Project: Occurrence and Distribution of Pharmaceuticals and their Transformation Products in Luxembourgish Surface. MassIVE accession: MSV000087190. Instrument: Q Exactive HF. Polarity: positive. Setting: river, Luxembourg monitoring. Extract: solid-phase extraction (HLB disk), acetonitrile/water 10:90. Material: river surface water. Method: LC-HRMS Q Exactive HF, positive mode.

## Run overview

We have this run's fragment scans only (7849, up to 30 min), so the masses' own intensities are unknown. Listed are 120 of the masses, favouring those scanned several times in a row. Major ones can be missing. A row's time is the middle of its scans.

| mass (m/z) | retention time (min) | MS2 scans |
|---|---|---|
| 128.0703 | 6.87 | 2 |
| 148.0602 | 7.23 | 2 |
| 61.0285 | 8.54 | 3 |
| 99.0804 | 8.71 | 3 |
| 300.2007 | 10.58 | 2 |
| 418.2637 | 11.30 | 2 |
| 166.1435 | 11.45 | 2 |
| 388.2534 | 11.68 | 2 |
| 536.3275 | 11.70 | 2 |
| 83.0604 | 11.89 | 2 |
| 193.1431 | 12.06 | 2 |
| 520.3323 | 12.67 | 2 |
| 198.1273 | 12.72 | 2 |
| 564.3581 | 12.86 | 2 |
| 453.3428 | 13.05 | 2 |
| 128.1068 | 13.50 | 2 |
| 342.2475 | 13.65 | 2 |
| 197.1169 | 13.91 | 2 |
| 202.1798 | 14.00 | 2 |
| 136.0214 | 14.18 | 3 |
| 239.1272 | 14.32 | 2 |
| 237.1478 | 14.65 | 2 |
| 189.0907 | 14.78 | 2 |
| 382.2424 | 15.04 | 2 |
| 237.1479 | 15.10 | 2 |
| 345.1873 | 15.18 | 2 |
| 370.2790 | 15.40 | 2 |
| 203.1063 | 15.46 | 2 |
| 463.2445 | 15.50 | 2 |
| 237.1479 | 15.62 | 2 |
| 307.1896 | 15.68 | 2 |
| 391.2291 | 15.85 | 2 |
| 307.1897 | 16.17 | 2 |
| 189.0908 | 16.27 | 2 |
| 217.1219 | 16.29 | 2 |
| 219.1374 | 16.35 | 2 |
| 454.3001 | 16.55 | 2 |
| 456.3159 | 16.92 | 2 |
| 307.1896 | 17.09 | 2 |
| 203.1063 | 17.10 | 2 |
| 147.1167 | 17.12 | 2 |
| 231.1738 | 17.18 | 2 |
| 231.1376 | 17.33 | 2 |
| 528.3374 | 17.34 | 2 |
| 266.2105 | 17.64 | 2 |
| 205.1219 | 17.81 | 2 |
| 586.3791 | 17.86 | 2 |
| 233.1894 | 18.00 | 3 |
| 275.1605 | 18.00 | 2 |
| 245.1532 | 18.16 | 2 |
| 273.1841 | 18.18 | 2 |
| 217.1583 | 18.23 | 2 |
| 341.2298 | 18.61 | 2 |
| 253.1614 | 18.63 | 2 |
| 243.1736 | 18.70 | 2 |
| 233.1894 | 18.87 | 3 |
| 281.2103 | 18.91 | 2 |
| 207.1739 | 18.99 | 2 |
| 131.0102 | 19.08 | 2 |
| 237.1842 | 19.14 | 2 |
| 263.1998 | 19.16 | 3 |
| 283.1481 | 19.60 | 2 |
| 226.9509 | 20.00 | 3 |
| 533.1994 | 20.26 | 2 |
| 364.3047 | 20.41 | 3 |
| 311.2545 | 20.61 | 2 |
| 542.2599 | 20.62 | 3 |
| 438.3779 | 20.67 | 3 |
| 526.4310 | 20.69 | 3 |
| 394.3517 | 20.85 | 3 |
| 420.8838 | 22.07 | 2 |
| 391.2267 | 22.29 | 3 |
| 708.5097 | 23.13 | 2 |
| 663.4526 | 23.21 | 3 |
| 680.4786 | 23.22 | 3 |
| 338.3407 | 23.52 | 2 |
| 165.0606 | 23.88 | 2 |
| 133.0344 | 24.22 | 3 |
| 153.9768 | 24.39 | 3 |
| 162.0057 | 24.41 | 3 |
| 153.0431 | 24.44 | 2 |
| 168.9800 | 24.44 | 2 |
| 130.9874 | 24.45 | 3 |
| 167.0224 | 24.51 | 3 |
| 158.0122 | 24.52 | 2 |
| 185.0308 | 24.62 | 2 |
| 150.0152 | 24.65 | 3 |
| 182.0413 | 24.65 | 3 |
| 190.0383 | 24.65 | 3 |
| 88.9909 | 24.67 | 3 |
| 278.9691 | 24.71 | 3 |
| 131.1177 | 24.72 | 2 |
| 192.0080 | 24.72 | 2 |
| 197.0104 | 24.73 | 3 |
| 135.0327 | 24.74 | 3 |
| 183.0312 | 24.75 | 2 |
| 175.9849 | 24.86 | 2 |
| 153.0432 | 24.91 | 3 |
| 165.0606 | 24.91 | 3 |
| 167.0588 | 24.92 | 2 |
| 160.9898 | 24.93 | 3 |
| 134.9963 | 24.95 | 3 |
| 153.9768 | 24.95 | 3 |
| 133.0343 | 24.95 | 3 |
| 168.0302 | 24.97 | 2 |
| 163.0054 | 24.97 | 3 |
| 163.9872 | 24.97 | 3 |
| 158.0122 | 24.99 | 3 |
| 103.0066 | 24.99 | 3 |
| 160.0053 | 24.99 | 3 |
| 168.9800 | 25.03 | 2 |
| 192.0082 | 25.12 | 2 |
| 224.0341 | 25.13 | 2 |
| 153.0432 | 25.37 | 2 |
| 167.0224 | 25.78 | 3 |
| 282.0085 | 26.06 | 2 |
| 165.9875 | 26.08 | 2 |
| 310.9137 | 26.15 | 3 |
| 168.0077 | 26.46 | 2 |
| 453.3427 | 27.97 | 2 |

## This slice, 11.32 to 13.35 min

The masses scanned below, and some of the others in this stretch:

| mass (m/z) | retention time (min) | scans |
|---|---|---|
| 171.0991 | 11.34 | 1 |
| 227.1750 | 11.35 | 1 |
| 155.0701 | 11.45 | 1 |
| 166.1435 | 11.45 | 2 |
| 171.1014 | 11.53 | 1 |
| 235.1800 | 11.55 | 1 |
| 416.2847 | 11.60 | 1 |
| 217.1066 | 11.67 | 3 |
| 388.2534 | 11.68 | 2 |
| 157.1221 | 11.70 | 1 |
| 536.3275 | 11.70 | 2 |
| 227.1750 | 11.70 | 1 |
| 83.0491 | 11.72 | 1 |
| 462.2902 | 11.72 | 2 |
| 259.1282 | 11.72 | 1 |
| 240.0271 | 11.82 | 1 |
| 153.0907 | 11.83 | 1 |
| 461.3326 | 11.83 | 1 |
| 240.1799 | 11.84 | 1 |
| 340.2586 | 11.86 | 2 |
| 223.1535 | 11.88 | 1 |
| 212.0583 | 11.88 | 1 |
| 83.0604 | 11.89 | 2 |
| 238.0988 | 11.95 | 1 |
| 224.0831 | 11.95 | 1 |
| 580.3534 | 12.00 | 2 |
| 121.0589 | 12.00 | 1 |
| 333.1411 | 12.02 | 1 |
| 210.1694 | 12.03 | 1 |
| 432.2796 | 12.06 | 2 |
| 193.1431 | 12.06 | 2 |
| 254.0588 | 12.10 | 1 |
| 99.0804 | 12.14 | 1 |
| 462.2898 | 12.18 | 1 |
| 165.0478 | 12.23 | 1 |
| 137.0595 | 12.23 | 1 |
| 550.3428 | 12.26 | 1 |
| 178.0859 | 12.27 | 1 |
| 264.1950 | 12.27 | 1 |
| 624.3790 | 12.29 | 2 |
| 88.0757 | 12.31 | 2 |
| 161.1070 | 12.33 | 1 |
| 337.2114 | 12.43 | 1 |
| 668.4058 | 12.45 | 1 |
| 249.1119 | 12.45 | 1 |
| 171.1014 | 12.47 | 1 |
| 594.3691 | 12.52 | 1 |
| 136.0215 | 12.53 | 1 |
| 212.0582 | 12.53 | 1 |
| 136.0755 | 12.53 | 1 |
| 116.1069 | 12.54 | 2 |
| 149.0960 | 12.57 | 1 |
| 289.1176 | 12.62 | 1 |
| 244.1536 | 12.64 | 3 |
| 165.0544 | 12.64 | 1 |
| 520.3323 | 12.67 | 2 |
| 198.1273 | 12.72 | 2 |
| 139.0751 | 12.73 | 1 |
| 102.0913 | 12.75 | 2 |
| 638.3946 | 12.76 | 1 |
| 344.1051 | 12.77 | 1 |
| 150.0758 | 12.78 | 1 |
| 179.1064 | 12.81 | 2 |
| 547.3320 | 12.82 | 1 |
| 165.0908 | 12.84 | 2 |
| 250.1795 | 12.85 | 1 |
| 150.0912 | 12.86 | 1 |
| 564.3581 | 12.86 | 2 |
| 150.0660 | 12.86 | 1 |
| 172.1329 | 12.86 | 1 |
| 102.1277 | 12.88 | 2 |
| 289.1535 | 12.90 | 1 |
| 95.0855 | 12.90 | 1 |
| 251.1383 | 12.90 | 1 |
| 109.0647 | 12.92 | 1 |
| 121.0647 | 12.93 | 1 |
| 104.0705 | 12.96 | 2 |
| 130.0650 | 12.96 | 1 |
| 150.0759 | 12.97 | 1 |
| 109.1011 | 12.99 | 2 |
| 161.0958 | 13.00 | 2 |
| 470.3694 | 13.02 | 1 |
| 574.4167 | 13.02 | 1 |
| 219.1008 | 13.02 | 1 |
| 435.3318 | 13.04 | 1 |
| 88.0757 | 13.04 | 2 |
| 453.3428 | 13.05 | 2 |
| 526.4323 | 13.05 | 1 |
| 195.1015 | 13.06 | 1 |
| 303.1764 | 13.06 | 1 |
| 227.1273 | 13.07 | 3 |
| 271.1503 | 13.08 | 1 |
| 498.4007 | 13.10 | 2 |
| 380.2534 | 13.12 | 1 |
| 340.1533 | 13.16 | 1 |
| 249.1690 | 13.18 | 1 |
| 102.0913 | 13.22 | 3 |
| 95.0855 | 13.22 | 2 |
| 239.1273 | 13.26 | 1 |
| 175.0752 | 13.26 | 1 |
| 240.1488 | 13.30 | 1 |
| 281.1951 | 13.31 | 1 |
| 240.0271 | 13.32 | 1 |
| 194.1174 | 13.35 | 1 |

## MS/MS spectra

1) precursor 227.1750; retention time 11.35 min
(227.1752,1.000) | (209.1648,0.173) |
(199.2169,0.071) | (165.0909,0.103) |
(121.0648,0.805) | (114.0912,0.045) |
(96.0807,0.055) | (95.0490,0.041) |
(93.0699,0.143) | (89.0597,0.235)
Best ion formula, uncertain: C12H23N2O2+. The call may need more than this one scan.
Fragment ions:
- 93.0699 C7H9+
- 95.0490 C6H7O+
- 96.0807 C6H10N+
- 114.0912 C6H12NO+
- 121.0648 C8H9O+
- 209.1648 C12H21N2O+ (loss of H2O)
- 227.1752 C12H23N2O2+ precursor

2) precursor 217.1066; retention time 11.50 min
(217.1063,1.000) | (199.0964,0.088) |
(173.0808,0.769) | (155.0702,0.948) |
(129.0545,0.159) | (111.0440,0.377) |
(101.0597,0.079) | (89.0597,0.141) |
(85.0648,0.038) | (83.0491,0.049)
The ion is C10H17O5+.
Fragment ions:
- 83.0491 C5H7O+
- 85.0648 C5H9O+
- 89.0597 C4H9O2+
- 101.0597 C5H9O2+
- 111.0440 C6H7O2+
- 129.0545 C6H9O3+ (loss of C4H8O2)
- 155.0702 C8H11O3+ (loss of C2H6O2)
- 173.0808 C8H13O4+ (loss of C2H4O)
- 199.0964 C10H15O4+ (loss of H2O)
- 217.1063 C10H17O5+ precursor

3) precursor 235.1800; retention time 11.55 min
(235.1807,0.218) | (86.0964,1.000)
Ion C14H23N2O+, likely [M+H]+ of C14H22N2O; structure open.
Fragment ions:
- 86.0964 C5H12N+
- 235.1807 C14H23N2O+ precursor

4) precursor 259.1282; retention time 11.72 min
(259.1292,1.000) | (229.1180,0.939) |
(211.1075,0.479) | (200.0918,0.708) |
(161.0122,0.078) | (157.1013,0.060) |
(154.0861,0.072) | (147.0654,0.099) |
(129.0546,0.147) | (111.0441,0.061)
Precursor loses CH2O to 229.1180. Tentative formulas, best first: C11H19N2O5+, score 0.65. Top candidate: [M+H]+ of C11H18N2O5. If C11H19N2O5+: assigned ions: 229.1180 C10H17N2O4+, 211.1075 C10H15N2O3+, 200.0918 C9H14NO4+, 154.0861 C8H12NO2+, 147.0654 C6H11O4+, 129.0546 C6H9O3+, 111.0441 C6H7O2+. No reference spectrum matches.

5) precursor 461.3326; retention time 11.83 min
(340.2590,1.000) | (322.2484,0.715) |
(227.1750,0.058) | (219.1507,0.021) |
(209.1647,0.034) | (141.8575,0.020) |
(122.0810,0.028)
Tentative formulas, best first: C22H45N4O6+, score 0.14. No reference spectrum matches.

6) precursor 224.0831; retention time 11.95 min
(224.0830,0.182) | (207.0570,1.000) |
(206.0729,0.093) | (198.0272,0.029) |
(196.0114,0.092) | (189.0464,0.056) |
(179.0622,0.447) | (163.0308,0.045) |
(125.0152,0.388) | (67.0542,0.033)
Tentative: Norketamine (C12H14ClNO, [M+H]+), NC1(c2ccccc2Cl)CCCCC1=O, or a close isomer.
Fragment ions:
- 67.0542 C5H7+
- 125.0152 C7H6Cl+ (loss of C5H9NO)
- 163.0308 C10H8Cl+ (loss of C2H7NO)
- 179.0622 C11H12Cl+ (loss of CH3NO)
- 189.0464 C12H10Cl+ (loss of H2O + NH3)
- 206.0729 C12H13ClN+ (loss of H2O)
- 207.0570 C12H12ClO+ (loss of NH3)
- 224.0830 C12H15ClNO+ precursor

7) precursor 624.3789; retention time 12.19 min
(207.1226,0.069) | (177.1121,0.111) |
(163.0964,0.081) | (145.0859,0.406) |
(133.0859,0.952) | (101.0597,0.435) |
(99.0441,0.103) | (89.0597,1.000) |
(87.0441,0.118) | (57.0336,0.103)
Ion C26H58NO15+, likely [M+NH4]+ of C26H54O15; structure open.
Fragment ions:
- 57.0336 C3H5O+
- 87.0441 C4H7O2+
- 89.0597 C4H9O2+
- 99.0441 C5H7O2+
- 101.0597 C5H9O2+
- 133.0859 C6H13O3+
- 145.0859 C7H13O3+
- 163.0964 C7H15O4+
- 177.1121 C8H17O4+
- 207.1226 C9H19O5+

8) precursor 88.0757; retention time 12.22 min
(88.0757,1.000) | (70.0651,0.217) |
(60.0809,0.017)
Ion C4H10NO+, likely [M+H]+ of C4H9NO; structure open.
Candidates for C4H9NO [M+H]+, with the chance of each:
- 4% Isobutyramide, CC(C)C(N)=O
- 4% 2-(1-Aziridinyl)ethanol, OCCN1CC1
- 3% pyrrolidin-3-ol, OC1CCNC1
- 89% none of these
Fragment ions:
- 60.0809 C3H10N+ (loss of CO)
- 70.0651 C4H8N+ (loss of H2O)
- 88.0757 C4H10NO+ precursor

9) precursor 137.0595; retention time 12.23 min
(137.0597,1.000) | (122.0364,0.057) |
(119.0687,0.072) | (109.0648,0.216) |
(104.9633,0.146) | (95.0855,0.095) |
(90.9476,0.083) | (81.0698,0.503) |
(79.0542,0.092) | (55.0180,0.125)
The ion is C8H9O2+.
Fragment ions:
- 55.0180 C3H3O+ (loss of C5H6O)
- 79.0542 C6H7+ (loss of C2H2O2)
- 81.0698 C6H9+ (loss of C2O2)
- 109.0648 C7H9O+ (loss of CO)
- 122.0364 C7H6O2+•
- 137.0597 C8H9O2+ precursor

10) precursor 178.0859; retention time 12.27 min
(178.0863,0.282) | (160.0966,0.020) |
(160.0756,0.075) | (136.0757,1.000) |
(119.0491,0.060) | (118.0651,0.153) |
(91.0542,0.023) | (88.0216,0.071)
The ion is C10H12NO2+.
Fragment ions:
- 118.0651 C8H8N+ (loss of C2H4O2)
- 119.0491 C8H7O+ (loss of C2H5NO)
- 136.0757 C8H10NO+ (loss of C2H2O)
- 160.0756 C10H10NO+ (loss of H2O)
- 178.0863 C10H12NO2+ precursor

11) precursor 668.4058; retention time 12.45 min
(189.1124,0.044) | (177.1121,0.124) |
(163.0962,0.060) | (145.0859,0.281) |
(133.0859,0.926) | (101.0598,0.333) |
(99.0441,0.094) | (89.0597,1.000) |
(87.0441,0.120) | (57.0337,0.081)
Ion C28H62NO16+, likely [M+NH4]+ of C28H58O16; structure open.
Fragment ions:
- 57.0337 C3H5O+
- 87.0441 C4H7O2+
- 89.0597 C4H9O2+
- 99.0441 C5H7O2+
- 101.0598 C5H9O2+
- 133.0859 C6H13O3+
- 145.0859 C7H13O3+
- 163.0962 C7H15O4+
- 177.1121 C8H17O4+
- 189.1124 C9H17O4+

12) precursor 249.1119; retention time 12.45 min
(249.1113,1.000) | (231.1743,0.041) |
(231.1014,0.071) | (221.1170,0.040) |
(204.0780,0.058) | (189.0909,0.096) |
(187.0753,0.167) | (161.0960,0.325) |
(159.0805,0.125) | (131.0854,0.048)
The ion is C14H17O4+.
Fragment ions:
- 131.0854 C10H11+
- 159.0805 C11H11O+ (loss of C3H6O3)
- 161.0960 C11H13O+ (loss of C3H4O3)
- 187.0753 C12H11O2+ (loss of C2H6O2)
- 189.0909 C12H13O2+ (loss of C2H4O2)
- 204.0780 C12H12O3+•
- 221.1170 C13H17O3+ (loss of CO)
- 231.1014 C14H15O3+ (loss of H2O)
- 249.1113 C14H17O4+ precursor

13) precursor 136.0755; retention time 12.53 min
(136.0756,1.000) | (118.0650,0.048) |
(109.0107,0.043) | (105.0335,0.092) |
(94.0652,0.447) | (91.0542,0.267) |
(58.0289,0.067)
The ion is C8H10NO+.
Fragment ions:
- 58.0289 C2H4NO+ (loss of C6H6)
- 91.0542 C7H7+ (loss of CH3NO)
- 94.0652 C6H8N+ (loss of C2H2O)
- 105.0335 C7H5O+ (loss of CH5N)
- 118.0650 C8H8N+ (loss of H2O)
- 136.0756 C8H10NO+ precursor

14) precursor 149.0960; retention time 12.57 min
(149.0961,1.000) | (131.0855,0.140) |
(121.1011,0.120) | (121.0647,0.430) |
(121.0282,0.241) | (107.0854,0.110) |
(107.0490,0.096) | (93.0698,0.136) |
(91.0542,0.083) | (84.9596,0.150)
The ion is C10H13O+.
Fragment ions:
- 91.0542 C7H7+ (loss of C3H6O)
- 93.0698 C7H9+ (loss of C3H4O)
- 107.0490 C7H7O+ (loss of C3H6)
- 107.0854 C8H11+ (loss of C2H2O)
- 121.0647 C8H9O+ (loss of C2H4)
- 121.1011 C9H13+ (loss of CO)
- 131.0855 C10H11+ (loss of H2O)
- 149.0961 C10H13O+ precursor

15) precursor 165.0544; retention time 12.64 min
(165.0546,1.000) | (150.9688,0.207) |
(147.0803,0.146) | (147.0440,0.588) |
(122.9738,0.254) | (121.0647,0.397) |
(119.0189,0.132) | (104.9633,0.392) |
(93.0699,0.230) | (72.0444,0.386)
The ion is C9H9O3+.

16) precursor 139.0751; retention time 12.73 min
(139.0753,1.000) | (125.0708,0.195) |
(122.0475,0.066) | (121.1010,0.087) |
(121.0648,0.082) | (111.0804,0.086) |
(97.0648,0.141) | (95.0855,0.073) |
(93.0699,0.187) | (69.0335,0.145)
Ion C8H11O2+, likely [M+H]+ of C8H10O2; structure open.
Fragment ions:
- 69.0335 C4H5O+ (loss of C4H6O)
- 93.0699 C7H9+ (loss of CH2O2)
- 95.0855 C7H11+ (loss of CO2)
- 97.0648 C6H9O+ (loss of C2H2O)
- 111.0804 C7H11O+ (loss of CO)
- 121.0648 C8H9O+ (loss of H2O)
- 139.0753 C8H11O2+ precursor

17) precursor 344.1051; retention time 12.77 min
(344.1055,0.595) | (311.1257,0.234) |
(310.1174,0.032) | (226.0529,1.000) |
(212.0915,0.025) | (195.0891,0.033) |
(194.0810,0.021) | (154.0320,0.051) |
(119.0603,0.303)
Ion C17H18N3O3S+, likely [M+H]+ of C17H17N3O3S; structure open.
Candidates for C17H17N3O3S [M+H]+, with the chance of each:
- 22% Cc1c(OCCC(=O)O)ccnc1CSc1nc2ccccc2[nH]1 (in silico)
- 78% none of these
Fragment ions:
- 119.0603 C7H7N2+
- 154.0320 C7H8NOS+
- 226.0529 C10H12NO3S+
- 311.1257 C17H17N3O3+•
- 344.1055 C17H18N3O3S+ precursor

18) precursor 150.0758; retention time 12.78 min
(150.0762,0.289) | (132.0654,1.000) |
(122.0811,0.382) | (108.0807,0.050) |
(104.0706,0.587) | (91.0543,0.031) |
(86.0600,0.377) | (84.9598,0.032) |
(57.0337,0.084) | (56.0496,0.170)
Ion C5H12NO4+, likely [M+H]+ of C5H11NO4; structure open.
Candidates for C5H11NO4 [M+H]+, with the chance of each:
- 48% N-[1,3-dihydroxy-2-(hydroxymethyl)propan-2-yl]formamide, O=CNC(CO)(CO)CO
- 10% N-(2,3,4-trihydroxybutyl)formamide, O=CNCC(O)C(O)CO
- 42% none of these
Fragment ions:
- 56.0496 C3H6N+ (loss of C2H6O4)
- 57.0337 C3H5O+ (loss of C2H7NO3)
- 86.0600 C4H8NO+ (loss of CH2O2 + H2O)
- 104.0706 C4H10NO2+ (loss of CH2O2)
- 122.0811 C4H12NO3+ (loss of CO)
- 132.0654 C5H10NO3+ (loss of H2O)
- 150.0762 C5H12NO4+ precursor

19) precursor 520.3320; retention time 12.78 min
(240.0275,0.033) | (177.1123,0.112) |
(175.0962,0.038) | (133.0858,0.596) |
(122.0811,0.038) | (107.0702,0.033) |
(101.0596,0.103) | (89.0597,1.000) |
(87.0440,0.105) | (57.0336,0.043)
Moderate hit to undecaethylene glycol, C(CO)OCCOCCOCCOCCOCCOCCOCCOCCOCCOCCO; C22H46O12 as [M+NH4]+. The formula is firmer than the structure.
Fragment ions:
- 87.0440 C4H7O2+
- 89.0597 C4H9O2+
- 133.0858 C6H13O3+
- 175.0962 C8H15O4+
- 177.1123 C8H17O4+

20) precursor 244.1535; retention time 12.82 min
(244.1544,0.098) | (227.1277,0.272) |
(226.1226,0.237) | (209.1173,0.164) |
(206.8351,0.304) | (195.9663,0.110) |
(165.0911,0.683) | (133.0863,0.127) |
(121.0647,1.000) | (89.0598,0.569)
The ion is C12H22NO4+. Likely class: Phenol ethers.
Fragment ions:
- 89.0598 C4H9O2+
- 121.0647 C8H9O+
- 133.0863 C6H13O3+
- 165.0911 C10H13O2+
- 209.1173 C12H17O3+ (loss of H2O + NH3)
- 227.1277 C12H19O4+ (loss of NH3)
- 244.1544 C12H22NO4+ precursor

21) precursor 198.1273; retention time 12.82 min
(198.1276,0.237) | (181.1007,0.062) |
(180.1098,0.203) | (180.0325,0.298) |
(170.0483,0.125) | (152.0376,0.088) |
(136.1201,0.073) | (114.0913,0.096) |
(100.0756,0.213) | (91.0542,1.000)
The ion is C14H16N+.
Fragment ions:
- 91.0542 C7H7+
- 181.1007 C14H13+ (loss of NH3)
- 198.1276 C14H16N+ precursor

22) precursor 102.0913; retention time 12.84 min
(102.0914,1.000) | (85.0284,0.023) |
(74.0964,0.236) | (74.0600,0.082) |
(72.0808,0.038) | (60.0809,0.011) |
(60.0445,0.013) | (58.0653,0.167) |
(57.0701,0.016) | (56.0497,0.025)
The ion is C5H12NO+.
Fragment ions:
- 56.0497 C3H6N+ (loss of C2H6O)
- 57.0701 C4H9+ (loss of CH3NO)
- 58.0653 C3H8N+ (loss of C2H4O)
- 60.0445 C2H6NO+ (loss of C3H6)
- 60.0809 C3H10N+ (loss of C2H2O)
- 72.0808 C4H10N+ (loss of CH2O)
- 74.0600 C3H8NO+ (loss of C2H4)
- 74.0964 C4H12N+ (loss of CO)
- 102.0914 C5H12NO+ precursor

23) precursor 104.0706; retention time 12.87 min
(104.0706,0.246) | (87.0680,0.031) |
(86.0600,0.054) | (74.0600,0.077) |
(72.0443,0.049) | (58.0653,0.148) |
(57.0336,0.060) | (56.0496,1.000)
The ion is C4H10NO2+.
Fragment ions:
- 56.0496 C3H6N+ (loss of CH4O2)
- 57.0336 C3H5O+ (loss of CH5NO)
- 58.0653 C3H8N+ (loss of CH2O2)
- 72.0443 C3H6NO+ (loss of CH4O)
- 74.0600 C3H8NO+ (loss of CH2O)
- 86.0600 C4H8NO+ (loss of H2O)
- 104.0706 C4H10NO2+ precursor

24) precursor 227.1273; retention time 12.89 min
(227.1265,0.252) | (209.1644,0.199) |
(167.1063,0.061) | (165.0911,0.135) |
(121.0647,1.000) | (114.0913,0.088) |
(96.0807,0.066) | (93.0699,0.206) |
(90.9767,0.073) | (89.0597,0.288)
Ion C12H19O4+, likely [M+H]+ of C12H18O4; structure open.
Candidates for C12H18O4 [M+H]+, with the chance of each:
- 50% 2-[2-(2-phenoxyethoxy)ethoxy]ethanol, OCCOCCOCCOc1ccccc1
- 3% 2-[1-(2-phenoxyethoxy)ethoxy]ethanol, CC(OCCO)OCCOc1ccccc1
- 47% none of these
Fragment ions:
- 89.0597 C4H9O2+
- 93.0699 C7H9+
- 121.0647 C8H9O+
- 165.0911 C10H13O2+ (loss of C2H6O2)
- 167.1063 C10H15O2+ (loss of C2H4O2)
- 227.1265 C12H19O4+ precursor

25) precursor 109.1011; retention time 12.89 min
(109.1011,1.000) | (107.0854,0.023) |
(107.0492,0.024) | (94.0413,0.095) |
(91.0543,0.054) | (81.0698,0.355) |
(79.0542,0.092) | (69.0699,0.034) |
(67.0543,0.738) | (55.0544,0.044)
The ion is C8H13+.
Fragment ions:
- 55.0544 C4H7+ (loss of C4H6)
- 67.0543 C5H7+ (loss of C3H6)
- 69.0699 C5H9+ (loss of C3H4)
- 79.0542 C6H7+ (loss of C2H6)
- 81.0698 C6H9+ (loss of C2H4)
- 109.1011 C8H13+ precursor

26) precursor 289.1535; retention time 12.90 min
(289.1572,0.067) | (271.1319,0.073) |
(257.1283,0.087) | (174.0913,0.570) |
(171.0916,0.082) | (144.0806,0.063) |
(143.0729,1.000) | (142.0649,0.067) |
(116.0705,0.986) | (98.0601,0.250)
Ion C16H21N2O3+, likely [M+H]+ of C16H20N2O3; structure open.
Fragment ions:
- 98.0601 C5H8NO+
- 116.0705 C5H10NO2+
- 142.0649 C10H8N+
- 143.0729 C10H9N+•
- 144.0806 C10H10N+
- 171.0916 C11H11N2+
- 174.0913 C11H12NO+
- 257.1283 C15H17N2O2+ (loss of CH4O)
- 289.1572 C16H21N2O3+ precursor

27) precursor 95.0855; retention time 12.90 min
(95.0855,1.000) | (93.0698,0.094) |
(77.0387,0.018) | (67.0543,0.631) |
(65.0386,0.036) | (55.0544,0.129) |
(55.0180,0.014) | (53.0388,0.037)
The ion is C7H11+.
Candidates for C7H12O [M+H-H2O]+, with the chance of each:
- 11% 2E,4Z-Heptadien-1-ol, CCC=CC=CCO
- 89% none of these
Fragment ions:
- 53.0388 C4H5+ (loss of C3H6)
- 55.0544 C4H7+ (loss of C3H4)
- 65.0386 C5H5+ (loss of C2H6)
- 67.0543 C5H7+ (loss of C2H4)
- 95.0855 C7H11+ precursor

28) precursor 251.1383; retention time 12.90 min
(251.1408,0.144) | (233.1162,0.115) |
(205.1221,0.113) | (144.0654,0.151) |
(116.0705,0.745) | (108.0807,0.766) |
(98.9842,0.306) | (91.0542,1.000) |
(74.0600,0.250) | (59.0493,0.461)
Formula C13H18N2O3, ion [M+H]+. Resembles Lacosamide (COCC(NC(C)=O)C(=O)NCc1ccccc1) but not peak for peak; possibly an isomer.
Fragment ions:
- 74.0600 C3H8NO+
- 91.0542 C7H7+
- 108.0807 C7H10N+
- 116.0705 C5H10NO2+
- 144.0654 C6H10NO3+
- 251.1408 C13H19N2O3+ precursor

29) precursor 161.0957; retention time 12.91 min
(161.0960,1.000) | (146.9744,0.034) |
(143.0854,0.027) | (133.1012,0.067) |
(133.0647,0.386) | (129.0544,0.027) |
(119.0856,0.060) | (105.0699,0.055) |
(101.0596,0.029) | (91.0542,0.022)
The ion is C11H13O+.
Fragment ions:
- 91.0542 C7H7+ (loss of C4H6O)
- 105.0699 C8H9+ (loss of C3H4O)
- 119.0856 C9H11+ (loss of C2H2O)
- 133.0647 C9H9O+ (loss of C2H4)
- 133.1012 C10H13+ (loss of CO)
- 143.0854 C11H11+ (loss of H2O)
- 161.0960 C11H13O+ precursor

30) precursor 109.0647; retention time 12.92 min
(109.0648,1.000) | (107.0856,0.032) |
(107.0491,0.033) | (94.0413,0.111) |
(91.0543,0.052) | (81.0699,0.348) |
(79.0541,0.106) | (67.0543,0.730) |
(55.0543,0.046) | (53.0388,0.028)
Ion C7H9O+, likely [M+H]+ of C7H8O; structure open.
Fragment ions:
- 55.0543 C4H7+ (loss of C3H2O)
- 67.0543 C5H7+ (loss of C2H2O)
- 79.0541 C6H7+ (loss of CH2O)
- 81.0699 C6H9+ (loss of CO)
- 91.0543 C7H7+ (loss of H2O)
- 94.0413 C6H6O+•
- 109.0648 C7H9O+ precursor

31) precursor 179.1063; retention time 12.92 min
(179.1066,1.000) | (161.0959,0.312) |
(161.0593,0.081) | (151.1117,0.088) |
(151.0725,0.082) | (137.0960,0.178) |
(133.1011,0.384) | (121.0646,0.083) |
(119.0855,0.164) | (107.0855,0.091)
The ion is C11H15O2+.
Fragment ions:
- 107.0855 C8H11+ (loss of C3H4O2)
- 119.0855 C9H11+ (loss of C2H4O2)
- 121.0646 C8H9O+ (loss of C3H6O)
- 133.1011 C10H13+ (loss of CH2O2)
- 137.0960 C9H13O+ (loss of C2H2O)
- 151.1117 C10H15O+ (loss of CO)
- 161.0959 C11H13O+ (loss of H2O)
- 179.1066 C11H15O2+ precursor

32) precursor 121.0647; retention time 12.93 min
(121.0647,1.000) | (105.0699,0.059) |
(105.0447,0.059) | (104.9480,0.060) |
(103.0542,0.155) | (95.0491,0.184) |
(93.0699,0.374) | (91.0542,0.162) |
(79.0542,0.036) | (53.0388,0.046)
The ion is C8H9O+.
Fragment ions:
- 53.0388 C4H5+ (loss of C4H4O)
- 79.0542 C6H7+ (loss of C2H2O)
- 91.0542 C7H7+ (loss of CH2O)
- 93.0699 C7H9+ (loss of CO)
- 95.0491 C6H7O+ (loss of C2H2)
- 103.0542 C8H7+ (loss of H2O)
- 121.0647 C8H9O+ precursor

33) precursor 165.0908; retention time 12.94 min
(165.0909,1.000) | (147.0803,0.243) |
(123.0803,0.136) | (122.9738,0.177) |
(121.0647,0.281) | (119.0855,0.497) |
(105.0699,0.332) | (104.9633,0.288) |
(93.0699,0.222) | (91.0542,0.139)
The ion is C10H13O2+.
Fragment ions:
- 91.0542 C7H7+ (loss of C3H6O2)
- 93.0699 C7H9+ (loss of C3H4O2)
- 105.0699 C8H9+ (loss of C2H4O2)
- 119.0855 C9H11+ (loss of CH2O2)
- 121.0647 C8H9O+ (loss of C2H4O)
- 123.0803 C8H11O+ (loss of C2H2O)
- 147.0803 C10H11O+ (loss of H2O)
- 165.0909 C10H13O2+ precursor

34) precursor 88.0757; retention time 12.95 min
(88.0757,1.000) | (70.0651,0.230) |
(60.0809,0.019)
Ion C4H10NO+, likely [M+H]+ of C4H9NO; structure open.
Candidates for C4H9NO [M+H]+, with the chance of each:
- 8% Isobutyramide, CC(C)C(N)=O
- 5% 2-(1-Aziridinyl)ethanol, OCCN1CC1
- 3% pyrrolidin-3-ol, OC1CCNC1
- 84% none of these
Fragment ions:
- 60.0809 C3H10N+ (loss of CO)
- 70.0651 C4H8N+ (loss of H2O)
- 88.0757 C4H10NO+ precursor

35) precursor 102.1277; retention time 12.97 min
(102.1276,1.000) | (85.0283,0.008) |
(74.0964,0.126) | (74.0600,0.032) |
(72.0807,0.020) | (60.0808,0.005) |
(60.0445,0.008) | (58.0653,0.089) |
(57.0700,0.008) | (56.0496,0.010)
The ion is C6H16N+. Likely class: Organonitrogen compounds. Possibly formed in the source.
Fragment ions:
- 57.0700 C4H9+ (loss of C2H7N)
- 58.0653 C3H8N+ (loss of C3H8)
- 60.0808 C3H10N+ (loss of C3H6)
- 72.0807 C4H10N+ (loss of C2H6)
- 74.0964 C4H12N+ (loss of C2H4)
- 102.1276 C6H16N+ precursor

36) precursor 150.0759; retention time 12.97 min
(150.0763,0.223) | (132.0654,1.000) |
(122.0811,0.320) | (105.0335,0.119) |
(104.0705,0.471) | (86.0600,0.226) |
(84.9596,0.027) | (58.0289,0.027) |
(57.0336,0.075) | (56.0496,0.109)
Ion C5H12NO4+, likely [M+H]+ of C5H11NO4; structure open. Likely class: Carboxylic acids and derivatives.
Candidates for C5H11NO4 [M+H]+, with the chance of each:
- 48% N-[1,3-dihydroxy-2-(hydroxymethyl)propan-2-yl]formamide, O=CNC(CO)(CO)CO
- 10% N-(2,3,4-trihydroxybutyl)formamide, O=CNCC(O)C(O)CO
- 42% none of these
Fragment ions:
- 56.0496 C3H6N+ (loss of C2H6O4)
- 57.0336 C3H5O+ (loss of C2H7NO3)
- 86.0600 C4H8NO+ (loss of CH2O2 + H2O)
- 104.0705 C4H10NO2+ (loss of CH2O2)
- 122.0811 C4H12NO3+ (loss of CO)
- 132.0654 C5H10NO3+ (loss of H2O)
- 150.0763 C5H12NO4+ precursor

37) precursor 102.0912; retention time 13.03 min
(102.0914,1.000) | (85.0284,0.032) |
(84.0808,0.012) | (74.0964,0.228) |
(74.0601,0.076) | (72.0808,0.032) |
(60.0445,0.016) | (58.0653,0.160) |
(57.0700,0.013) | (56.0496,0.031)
The ion is C5H12NO+.
Fragment ions:
- 56.0496 C3H6N+ (loss of C2H6O)
- 57.0700 C4H9+ (loss of CH3NO)
- 58.0653 C3H8N+ (loss of C2H4O)
- 60.0445 C2H6NO+ (loss of C3H6)
- 72.0808 C4H10N+ (loss of CH2O)
- 74.0601 C3H8NO+ (loss of C2H4)
- 74.0964 C4H12N+ (loss of CO)
- 84.0808 C5H10N+ (loss of H2O)
- 102.0914 C5H12NO+ precursor

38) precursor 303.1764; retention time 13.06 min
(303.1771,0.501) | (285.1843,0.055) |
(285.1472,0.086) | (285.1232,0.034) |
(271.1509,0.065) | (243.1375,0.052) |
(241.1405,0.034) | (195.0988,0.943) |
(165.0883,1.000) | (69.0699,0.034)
[M]+ of C11H23N6O4; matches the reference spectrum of COCN(COC)c1nc(N)nc(N(COC)COC)[nH+]1.
Fragment ions:
- 165.0883 C6H9N6+
- 241.1405 C9H17N6O2+ (loss of C2H6O2)
- 271.1509 C10H19N6O3+ (loss of CH4O)
- 303.1771 C11H23N6O4+ precursor

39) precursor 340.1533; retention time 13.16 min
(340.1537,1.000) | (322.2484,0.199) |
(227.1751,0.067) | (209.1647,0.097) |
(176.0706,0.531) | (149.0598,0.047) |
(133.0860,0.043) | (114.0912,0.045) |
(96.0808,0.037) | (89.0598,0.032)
Likely Canadine, COc1ccc2c(c1OC)CN1CCc3cc4c(cc3C1C2)OCO4 or a close isomer (C20H21NO4, [M+H]+).
Fragment ions:
- 96.0808 C6H10N+
- 114.0912 C6H12NO+
- 149.0598 C9H9O2+
- 176.0706 C10H10NO2+
- 340.1537 C20H22NO4+ precursor

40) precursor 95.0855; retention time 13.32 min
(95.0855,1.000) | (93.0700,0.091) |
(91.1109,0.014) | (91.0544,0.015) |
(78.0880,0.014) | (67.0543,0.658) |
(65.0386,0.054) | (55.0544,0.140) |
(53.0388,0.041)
The ion is C7H11+.
Candidates for C7H12O [M+H-H2O]+, with the chance of each:
- 11% 2E,4Z-Heptadien-1-ol, CCC=CC=CCO
- 89% none of these
Fragment ions:
- 53.0388 C4H5+ (loss of C3H6)
- 55.0544 C4H7+ (loss of C3H4)
- 65.0386 C5H5+ (loss of C2H6)
- 67.0543 C5H7+ (loss of C2H4)
- 95.0855 C7H11+ precursor

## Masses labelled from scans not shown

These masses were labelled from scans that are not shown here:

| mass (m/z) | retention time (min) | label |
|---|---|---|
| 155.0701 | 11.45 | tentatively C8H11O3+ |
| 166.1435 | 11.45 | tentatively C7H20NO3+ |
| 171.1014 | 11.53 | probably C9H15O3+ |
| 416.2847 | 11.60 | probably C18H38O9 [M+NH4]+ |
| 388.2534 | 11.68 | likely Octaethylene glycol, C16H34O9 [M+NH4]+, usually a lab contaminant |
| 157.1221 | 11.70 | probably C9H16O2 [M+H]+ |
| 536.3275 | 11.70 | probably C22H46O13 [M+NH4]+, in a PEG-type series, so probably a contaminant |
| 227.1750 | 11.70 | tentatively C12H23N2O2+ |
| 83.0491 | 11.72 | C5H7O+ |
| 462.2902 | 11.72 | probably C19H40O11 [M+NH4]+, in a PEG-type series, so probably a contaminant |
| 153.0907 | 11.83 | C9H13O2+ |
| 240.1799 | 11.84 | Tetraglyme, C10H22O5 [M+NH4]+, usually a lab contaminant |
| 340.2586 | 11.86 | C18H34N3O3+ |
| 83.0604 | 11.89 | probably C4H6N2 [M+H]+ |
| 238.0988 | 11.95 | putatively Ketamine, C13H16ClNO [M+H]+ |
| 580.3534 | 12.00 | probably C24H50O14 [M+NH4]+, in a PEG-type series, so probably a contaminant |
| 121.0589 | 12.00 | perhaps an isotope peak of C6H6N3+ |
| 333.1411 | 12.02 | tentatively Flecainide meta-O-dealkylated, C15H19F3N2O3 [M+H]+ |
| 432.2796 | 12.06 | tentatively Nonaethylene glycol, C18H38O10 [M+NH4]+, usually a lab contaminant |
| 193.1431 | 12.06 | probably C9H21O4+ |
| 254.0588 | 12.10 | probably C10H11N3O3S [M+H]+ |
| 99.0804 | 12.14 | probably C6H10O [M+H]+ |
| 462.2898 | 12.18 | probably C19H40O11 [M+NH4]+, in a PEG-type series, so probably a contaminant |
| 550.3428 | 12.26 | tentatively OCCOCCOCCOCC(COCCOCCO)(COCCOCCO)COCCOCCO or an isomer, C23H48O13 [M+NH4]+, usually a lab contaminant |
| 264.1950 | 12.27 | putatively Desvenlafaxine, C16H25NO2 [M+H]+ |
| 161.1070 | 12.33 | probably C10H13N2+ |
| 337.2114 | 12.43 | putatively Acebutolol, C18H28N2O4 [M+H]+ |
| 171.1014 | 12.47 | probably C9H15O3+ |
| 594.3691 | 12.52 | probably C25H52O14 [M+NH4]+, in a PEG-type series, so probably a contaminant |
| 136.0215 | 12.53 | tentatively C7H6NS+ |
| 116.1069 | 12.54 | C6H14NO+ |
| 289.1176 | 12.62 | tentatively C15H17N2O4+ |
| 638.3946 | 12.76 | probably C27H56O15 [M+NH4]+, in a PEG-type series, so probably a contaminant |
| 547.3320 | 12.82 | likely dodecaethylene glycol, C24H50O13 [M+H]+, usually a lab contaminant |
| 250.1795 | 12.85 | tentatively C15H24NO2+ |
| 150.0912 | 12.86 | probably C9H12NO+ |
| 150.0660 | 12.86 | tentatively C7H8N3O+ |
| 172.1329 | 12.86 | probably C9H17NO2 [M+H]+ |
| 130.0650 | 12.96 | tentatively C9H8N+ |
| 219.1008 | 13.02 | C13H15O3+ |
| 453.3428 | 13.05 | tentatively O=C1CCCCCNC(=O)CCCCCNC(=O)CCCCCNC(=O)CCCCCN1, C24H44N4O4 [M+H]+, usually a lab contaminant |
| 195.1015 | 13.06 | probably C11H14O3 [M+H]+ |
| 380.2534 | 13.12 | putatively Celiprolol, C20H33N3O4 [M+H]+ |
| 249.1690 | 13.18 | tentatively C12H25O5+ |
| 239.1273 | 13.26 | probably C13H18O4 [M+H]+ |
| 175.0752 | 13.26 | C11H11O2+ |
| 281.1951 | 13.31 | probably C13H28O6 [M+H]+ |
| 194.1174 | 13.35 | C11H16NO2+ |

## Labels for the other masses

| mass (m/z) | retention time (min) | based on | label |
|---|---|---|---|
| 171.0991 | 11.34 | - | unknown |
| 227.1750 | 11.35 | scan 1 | tentatively C12H23N2O2+ |
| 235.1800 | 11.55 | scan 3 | probably C14H22N2O [M+H]+ |
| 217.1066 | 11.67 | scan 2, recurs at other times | C10H17O5+ (perhaps background, or a peak's tail) |
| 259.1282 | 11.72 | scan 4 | unknown |
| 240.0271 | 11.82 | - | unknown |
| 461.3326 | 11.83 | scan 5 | unknown |
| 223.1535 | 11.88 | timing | probably [M+H]+ of the molecule that gives 240.1799 (Tetraglyme), usually a lab contaminant |
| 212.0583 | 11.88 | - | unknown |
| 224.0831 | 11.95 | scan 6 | tentatively Norketamine or an isomer, C12H14ClNO [M+H]+ |
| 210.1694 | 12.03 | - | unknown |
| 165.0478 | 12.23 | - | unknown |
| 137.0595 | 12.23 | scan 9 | C8H9O2+ |
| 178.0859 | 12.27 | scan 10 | C10H12NO2+ |
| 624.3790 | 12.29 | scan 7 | probably C26H54O15 [M+NH4]+, in a PEG-type series, so probably a contaminant |
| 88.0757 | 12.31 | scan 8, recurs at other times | probably C4H9NO [M+H]+ (perhaps background, or a peak's tail) |
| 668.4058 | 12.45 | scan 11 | probably C28H58O16 [M+NH4]+, in a PEG-type series, so probably a contaminant |
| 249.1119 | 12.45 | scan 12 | C14H17O4+ |
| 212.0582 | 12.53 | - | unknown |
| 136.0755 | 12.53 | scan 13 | C8H10NO+ |
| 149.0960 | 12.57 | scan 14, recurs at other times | C10H13O+ (perhaps background, or a peak's tail) |
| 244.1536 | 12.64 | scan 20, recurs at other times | C12H22NO4+ (perhaps background, or a peak's tail) |
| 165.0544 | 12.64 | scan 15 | probably C9H9O3+ |
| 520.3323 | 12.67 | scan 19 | tentatively undecaethylene glycol or an isomer, C22H46O12 [M+NH4]+, usually a lab contaminant |
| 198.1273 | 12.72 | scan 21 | C14H16N+ |
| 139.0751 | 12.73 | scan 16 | probably C8H10O2 [M+H]+ |
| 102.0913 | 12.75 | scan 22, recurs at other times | C5H12NO+ (perhaps background, or a peak's tail) |
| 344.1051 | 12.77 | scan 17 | probably C17H17N3O3S [M+H]+ |
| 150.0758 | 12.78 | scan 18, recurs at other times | probably C5H11NO4 [M+H]+ (perhaps background, or a peak's tail) |
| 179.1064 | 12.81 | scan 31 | C11H15O2+ |
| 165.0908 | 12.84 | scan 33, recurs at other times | C10H13O2+ (perhaps background, or a peak's tail) |
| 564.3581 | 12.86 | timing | probably [M+NH4]+ of the molecule that gives 547.3320 (likely dodecaethylene glycol), usually a lab contaminant |
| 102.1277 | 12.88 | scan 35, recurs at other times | C6H16N+ (perhaps background, or a peak's tail) |
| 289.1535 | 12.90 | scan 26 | probably C16H20N2O3 [M+H]+ |
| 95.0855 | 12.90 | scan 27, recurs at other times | C7H11+ (perhaps background, or a peak's tail) |
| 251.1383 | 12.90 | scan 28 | tentatively Lacosamide or an isomer, C13H18N2O3 [M+H]+ |
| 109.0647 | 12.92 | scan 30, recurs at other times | probably C7H8O [M+H]+ (perhaps background, or a peak's tail) |
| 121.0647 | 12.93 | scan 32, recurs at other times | C8H9O+ (perhaps background, or a peak's tail) |
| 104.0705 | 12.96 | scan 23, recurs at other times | C4H10NO2+ (perhaps background, or a peak's tail) |
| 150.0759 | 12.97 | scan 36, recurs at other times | probably C5H11NO4 [M+H]+ (perhaps background, or a peak's tail) |
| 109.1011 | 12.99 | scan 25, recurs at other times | C8H13+ (perhaps background, or a peak's tail) |
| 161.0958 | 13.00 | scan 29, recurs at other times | C11H13O+ (perhaps background, or a peak's tail) |
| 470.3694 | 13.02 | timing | probably [M+NH4]+ of the molecule that gives 453.3428 (tentatively O=C1CCCCCNC(=O)CCCCCNC(=O)CCCCCNC(=O)CCCCCN1), usually a lab contaminant |
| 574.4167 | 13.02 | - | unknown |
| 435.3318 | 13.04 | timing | probably [M+H-H2O]+ of the molecule that gives 453.3428 (tentatively O=C1CCCCCNC(=O)CCCCCNC(=O)CCCCCNC(=O)CCCCCN1), usually a lab contaminant |
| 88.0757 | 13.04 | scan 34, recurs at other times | probably C4H9NO [M+H]+ (perhaps background, or a peak's tail) |
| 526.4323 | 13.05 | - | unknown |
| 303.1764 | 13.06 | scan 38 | putatively COCN(COC)c1nc(N)nc(N(COC)COC)[nH+]1, C11H23N6O4 [M]+, usually a lab contaminant |
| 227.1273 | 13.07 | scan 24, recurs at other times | probably C12H18O4 [M+H]+ (perhaps background, or a peak's tail) |
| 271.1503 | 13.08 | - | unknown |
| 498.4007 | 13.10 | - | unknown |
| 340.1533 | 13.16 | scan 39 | likely Canadine or an isomer, C20H21NO4 [M+H]+ |
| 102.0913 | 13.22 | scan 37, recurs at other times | C5H12NO+ (perhaps background, or a peak's tail) |
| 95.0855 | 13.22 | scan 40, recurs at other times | C7H11+ (perhaps background, or a peak's tail) |
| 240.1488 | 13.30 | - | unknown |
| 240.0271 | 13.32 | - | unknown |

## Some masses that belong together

- At 11.84 min, 2 masses probably come from one molecule, Tetraglyme (C10H22O5), usually a lab contaminant: 240.1799 [M+NH4]+ and 223.1535 [M+H]+.
- At 12.82 min, 2 masses probably come from one molecule, likely dodecaethylene glycol (C24H50O13), usually a lab contaminant: 547.3320 [M+H]+ and 564.3581 [M+NH4]+.
- At 13.05 min, 3 masses probably come from one molecule, tentatively O=C1CCCCCNC(=O)CCCCCNC(=O)CCCCCNC(=O)CCCCCN1 (C24H44N4O4), usually a lab contaminant: 453.3428 [M+H]+, 470.3694 [M+NH4]+ and 435.3318 [M+H-H2O]+.